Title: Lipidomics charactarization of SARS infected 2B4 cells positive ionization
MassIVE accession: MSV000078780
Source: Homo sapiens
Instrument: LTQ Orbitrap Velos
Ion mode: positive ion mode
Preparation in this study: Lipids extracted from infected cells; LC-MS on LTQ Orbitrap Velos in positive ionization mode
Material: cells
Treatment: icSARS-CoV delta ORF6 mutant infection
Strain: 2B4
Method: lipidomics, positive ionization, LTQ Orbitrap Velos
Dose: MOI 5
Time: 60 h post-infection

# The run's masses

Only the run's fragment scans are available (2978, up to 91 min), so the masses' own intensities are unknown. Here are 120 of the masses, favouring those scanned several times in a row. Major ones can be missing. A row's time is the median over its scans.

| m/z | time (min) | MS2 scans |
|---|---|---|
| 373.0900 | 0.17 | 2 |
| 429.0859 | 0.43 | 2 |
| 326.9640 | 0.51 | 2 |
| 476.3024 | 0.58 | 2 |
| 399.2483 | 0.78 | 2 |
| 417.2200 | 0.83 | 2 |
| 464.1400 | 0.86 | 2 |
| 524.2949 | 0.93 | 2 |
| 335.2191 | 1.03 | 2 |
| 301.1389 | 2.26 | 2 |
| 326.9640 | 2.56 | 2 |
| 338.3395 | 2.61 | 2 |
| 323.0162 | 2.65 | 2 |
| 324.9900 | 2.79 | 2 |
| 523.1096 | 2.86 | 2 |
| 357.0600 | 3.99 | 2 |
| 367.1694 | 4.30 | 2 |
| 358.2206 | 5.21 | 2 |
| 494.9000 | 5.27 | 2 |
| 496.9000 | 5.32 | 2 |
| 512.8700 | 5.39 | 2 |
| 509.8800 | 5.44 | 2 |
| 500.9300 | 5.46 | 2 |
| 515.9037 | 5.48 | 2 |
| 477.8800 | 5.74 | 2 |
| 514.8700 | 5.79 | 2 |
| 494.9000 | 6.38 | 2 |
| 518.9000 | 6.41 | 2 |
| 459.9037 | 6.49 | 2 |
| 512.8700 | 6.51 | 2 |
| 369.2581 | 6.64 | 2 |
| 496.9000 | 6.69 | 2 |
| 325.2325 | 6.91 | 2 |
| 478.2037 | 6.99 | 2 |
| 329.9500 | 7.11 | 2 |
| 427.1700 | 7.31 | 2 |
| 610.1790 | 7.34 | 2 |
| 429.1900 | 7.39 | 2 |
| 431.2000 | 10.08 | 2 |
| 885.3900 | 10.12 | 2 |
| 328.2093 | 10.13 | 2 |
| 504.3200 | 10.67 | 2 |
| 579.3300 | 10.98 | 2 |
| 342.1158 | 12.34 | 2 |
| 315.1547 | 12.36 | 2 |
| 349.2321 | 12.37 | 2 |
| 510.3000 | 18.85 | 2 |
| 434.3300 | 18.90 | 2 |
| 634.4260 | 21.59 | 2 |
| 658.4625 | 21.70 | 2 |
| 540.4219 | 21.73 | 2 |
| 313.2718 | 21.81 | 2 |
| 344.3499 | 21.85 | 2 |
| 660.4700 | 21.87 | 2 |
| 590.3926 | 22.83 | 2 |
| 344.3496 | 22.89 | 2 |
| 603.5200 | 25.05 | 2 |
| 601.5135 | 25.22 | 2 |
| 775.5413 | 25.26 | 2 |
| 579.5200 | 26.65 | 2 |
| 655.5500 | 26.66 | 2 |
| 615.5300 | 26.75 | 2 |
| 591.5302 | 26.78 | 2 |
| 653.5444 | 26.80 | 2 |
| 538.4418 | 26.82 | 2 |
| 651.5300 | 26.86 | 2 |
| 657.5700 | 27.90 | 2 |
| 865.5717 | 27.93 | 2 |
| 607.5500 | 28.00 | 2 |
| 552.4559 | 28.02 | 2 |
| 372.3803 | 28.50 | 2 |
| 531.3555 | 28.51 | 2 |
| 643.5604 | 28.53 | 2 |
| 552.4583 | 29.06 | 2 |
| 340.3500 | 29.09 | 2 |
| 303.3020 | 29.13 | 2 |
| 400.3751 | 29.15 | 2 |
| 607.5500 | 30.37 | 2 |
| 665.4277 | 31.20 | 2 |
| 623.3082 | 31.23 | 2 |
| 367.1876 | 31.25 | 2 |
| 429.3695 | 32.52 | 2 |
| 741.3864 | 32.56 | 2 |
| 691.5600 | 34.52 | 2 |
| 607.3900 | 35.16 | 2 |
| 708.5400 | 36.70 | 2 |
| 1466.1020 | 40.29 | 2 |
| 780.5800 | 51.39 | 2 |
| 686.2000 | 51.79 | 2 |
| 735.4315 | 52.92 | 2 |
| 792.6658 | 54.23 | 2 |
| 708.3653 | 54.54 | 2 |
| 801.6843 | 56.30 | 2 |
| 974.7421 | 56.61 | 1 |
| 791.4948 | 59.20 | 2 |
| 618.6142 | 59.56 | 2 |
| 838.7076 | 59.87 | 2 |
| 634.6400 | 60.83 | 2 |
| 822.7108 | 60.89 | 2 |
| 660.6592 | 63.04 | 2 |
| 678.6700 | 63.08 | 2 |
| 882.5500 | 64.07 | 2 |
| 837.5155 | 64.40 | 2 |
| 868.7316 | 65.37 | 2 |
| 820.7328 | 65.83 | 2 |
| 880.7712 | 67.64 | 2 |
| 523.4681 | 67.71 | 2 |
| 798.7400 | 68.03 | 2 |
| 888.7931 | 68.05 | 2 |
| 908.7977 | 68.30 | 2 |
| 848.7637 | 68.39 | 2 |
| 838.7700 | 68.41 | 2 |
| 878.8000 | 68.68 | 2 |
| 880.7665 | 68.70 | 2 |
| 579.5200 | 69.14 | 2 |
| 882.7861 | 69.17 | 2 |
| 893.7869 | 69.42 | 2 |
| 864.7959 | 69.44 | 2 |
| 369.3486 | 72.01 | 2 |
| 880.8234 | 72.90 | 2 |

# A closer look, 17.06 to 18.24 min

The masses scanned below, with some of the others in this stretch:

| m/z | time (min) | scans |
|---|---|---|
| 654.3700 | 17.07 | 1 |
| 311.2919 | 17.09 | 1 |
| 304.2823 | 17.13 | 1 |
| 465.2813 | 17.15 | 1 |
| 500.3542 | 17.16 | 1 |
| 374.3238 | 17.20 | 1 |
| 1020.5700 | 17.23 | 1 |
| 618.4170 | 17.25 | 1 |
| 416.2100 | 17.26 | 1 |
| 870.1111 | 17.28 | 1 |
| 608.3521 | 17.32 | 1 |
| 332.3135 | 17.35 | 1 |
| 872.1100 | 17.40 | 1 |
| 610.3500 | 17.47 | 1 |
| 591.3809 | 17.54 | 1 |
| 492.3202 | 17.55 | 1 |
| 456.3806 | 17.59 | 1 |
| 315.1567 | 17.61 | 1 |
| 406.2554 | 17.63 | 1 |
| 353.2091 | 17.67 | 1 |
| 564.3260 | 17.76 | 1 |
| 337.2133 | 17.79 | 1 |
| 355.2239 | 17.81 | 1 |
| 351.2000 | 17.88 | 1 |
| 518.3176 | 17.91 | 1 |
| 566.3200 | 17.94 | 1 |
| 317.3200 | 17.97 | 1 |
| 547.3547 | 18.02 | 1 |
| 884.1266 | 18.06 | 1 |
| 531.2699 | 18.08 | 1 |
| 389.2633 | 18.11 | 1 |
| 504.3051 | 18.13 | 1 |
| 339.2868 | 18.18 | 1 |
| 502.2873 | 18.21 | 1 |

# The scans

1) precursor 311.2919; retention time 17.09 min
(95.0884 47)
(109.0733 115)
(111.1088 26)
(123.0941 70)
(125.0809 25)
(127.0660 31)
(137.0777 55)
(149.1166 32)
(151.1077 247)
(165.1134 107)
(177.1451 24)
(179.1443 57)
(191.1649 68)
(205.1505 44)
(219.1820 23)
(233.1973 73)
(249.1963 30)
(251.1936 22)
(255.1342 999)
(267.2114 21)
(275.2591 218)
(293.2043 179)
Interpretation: Best ion formula, uncertain: C20H39O2+. Some main peaks are unassigned, so the spectrum may be mixed.

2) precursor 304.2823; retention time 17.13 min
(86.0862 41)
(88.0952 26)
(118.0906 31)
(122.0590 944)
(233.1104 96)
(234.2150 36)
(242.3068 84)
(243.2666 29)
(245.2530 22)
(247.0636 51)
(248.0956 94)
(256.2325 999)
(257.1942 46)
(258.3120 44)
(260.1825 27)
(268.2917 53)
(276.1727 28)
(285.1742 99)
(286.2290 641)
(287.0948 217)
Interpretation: Ion formula C17H38NO3+; adduct and structure open. A better scan would help confirm this.

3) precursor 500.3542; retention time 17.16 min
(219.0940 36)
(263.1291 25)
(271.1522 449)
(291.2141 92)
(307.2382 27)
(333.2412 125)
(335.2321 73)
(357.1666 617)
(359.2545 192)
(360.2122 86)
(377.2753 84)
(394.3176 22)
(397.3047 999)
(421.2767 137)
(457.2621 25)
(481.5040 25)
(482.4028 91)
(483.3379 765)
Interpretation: Best ion formula, uncertain: C27H50NO7+. A better scan would help confirm this. Some main peaks are unassigned, so the spectrum may be mixed.

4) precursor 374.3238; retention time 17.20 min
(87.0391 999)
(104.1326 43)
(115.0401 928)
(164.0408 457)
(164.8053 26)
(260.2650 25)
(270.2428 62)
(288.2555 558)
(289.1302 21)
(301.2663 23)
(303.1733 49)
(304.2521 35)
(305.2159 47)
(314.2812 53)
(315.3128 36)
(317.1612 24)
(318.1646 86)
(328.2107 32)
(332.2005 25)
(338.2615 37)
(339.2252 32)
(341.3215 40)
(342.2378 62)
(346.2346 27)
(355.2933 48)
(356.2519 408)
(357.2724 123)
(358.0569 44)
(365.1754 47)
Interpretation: Best ion formula, uncertain: C21H44NO4+. A better scan would help confirm this.

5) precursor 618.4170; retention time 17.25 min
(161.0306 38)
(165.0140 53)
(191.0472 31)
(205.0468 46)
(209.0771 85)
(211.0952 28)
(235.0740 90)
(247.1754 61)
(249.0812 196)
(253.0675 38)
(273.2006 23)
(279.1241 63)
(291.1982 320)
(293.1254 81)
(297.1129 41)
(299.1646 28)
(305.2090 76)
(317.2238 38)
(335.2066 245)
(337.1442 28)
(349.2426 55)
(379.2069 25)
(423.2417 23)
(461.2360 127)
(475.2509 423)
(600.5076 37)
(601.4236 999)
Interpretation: Best ion formula, uncertain: C32H60NO10+. A better scan would help confirm this.

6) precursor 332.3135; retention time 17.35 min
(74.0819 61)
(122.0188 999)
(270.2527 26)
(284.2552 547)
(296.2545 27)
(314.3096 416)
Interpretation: Best ion formula, uncertain: C19H42NO3+.

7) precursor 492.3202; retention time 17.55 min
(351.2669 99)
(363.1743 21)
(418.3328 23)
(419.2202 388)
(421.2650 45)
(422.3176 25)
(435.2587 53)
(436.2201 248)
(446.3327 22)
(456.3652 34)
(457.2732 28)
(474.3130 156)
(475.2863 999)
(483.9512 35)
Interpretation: Best ion formula, uncertain: C28H47NO4P+. A better scan would help confirm this.

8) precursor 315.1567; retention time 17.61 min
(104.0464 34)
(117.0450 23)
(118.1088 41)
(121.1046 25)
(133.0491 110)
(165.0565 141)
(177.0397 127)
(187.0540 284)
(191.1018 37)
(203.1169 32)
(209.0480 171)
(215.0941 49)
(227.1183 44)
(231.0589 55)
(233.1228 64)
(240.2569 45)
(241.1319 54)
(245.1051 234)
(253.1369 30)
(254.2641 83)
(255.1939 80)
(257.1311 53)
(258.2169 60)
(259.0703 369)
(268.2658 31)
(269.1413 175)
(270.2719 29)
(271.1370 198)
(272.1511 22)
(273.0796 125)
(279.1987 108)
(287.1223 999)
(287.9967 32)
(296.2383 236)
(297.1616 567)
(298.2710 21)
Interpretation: Best ion formula, uncertain: C19H23O4+. A better scan would help confirm this.

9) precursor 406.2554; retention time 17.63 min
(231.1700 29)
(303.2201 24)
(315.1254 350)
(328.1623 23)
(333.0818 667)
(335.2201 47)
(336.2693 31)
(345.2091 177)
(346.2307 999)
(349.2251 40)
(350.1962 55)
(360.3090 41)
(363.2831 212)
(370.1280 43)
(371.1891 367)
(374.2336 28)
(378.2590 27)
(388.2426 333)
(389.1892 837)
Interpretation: Best ion formula, uncertain: C23H36NO5+. Some main peaks are unassigned, so the spectrum may be mixed.

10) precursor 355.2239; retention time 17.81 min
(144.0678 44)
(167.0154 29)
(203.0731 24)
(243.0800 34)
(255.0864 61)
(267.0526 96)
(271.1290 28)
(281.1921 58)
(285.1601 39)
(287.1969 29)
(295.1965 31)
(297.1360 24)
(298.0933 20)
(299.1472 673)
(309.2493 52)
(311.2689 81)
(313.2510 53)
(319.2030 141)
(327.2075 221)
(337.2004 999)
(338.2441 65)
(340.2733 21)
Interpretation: Best ion formula, uncertain: C23H31O3+. A better scan would help confirm this. Some main peaks are unassigned, so the spectrum may be mixed.

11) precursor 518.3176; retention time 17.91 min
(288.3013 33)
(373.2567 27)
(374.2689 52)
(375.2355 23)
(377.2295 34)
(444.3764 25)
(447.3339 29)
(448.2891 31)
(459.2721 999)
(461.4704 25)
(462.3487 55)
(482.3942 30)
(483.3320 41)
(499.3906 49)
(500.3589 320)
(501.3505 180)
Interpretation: Best ion formula, uncertain: C24H50NNaO7P+. A better scan would help confirm this.

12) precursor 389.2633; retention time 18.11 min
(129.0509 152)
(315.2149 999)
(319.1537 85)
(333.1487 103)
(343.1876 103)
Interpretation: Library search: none. No formula scored well.

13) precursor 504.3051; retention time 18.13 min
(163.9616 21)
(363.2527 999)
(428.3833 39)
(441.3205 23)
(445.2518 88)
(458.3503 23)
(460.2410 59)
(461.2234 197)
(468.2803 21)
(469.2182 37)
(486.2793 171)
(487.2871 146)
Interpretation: Ion formula C25H47NO7P+; adduct and structure open. A better scan would help confirm this.

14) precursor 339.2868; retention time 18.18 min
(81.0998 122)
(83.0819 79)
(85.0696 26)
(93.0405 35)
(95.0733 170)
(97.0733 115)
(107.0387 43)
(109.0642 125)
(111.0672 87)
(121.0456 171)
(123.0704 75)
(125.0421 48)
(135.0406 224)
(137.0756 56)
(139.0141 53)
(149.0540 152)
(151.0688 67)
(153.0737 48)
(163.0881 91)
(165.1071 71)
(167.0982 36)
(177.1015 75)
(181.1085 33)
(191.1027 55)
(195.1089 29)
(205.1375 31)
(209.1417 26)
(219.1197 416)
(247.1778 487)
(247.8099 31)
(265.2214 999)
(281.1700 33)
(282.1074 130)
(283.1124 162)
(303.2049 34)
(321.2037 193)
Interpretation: Best ion formula, uncertain: C21H39O3+. A better scan would help confirm this. Some main peaks are unassigned, so the spectrum may be mixed.

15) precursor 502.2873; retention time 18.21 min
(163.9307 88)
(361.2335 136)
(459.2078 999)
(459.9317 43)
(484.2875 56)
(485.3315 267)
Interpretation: Ion formula C23H46NNaO7P+; adduct and structure open. A better scan would help confirm this. Some main peaks are unassigned, so the spectrum may be mixed.

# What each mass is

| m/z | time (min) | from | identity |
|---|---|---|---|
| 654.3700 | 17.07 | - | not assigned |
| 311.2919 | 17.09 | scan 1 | tentatively C20H39O2+ (the spectrum may be mixed) |
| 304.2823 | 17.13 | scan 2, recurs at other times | probably C17H38NO3+ (perhaps background, or a peak's tail) |
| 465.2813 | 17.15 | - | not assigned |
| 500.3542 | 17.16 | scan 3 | tentatively C27H50NO7+ (the spectrum may be mixed) |
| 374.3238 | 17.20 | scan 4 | tentatively C21H44NO4+ |
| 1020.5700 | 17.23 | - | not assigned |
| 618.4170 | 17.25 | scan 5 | tentatively C32H60NO10+ |
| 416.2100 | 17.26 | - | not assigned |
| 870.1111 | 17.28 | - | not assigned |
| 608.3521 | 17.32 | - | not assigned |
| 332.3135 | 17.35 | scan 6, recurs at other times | tentatively C19H42NO3+ (perhaps background, or a peak's tail) |
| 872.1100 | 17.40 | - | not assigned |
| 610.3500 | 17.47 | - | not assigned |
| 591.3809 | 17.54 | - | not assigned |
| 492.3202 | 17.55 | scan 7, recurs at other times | tentatively C28H47NO4P+ (perhaps background, or a peak's tail) |
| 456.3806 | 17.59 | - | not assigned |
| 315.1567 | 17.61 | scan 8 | tentatively C19H23O4+ |
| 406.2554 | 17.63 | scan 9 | tentatively C23H36NO5+ (the spectrum may be mixed) |
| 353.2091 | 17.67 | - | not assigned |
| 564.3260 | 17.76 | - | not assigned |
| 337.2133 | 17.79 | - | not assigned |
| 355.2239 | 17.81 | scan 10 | tentatively C23H31O3+ (the spectrum may be mixed) |
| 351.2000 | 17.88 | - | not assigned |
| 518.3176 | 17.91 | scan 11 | tentatively C24H50NNaO7P+ |
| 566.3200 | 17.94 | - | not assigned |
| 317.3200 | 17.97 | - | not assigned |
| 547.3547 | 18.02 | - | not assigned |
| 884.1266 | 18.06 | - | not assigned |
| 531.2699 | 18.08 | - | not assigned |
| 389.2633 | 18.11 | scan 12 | not assigned |
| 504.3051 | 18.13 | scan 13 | probably C25H47NO7P+ |
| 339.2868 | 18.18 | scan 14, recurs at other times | tentatively C21H39O3+ (the spectrum may be mixed) (perhaps background, or a peak's tail) |
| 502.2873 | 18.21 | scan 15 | probably C23H46NNaO7P+ (the spectrum may be mixed) |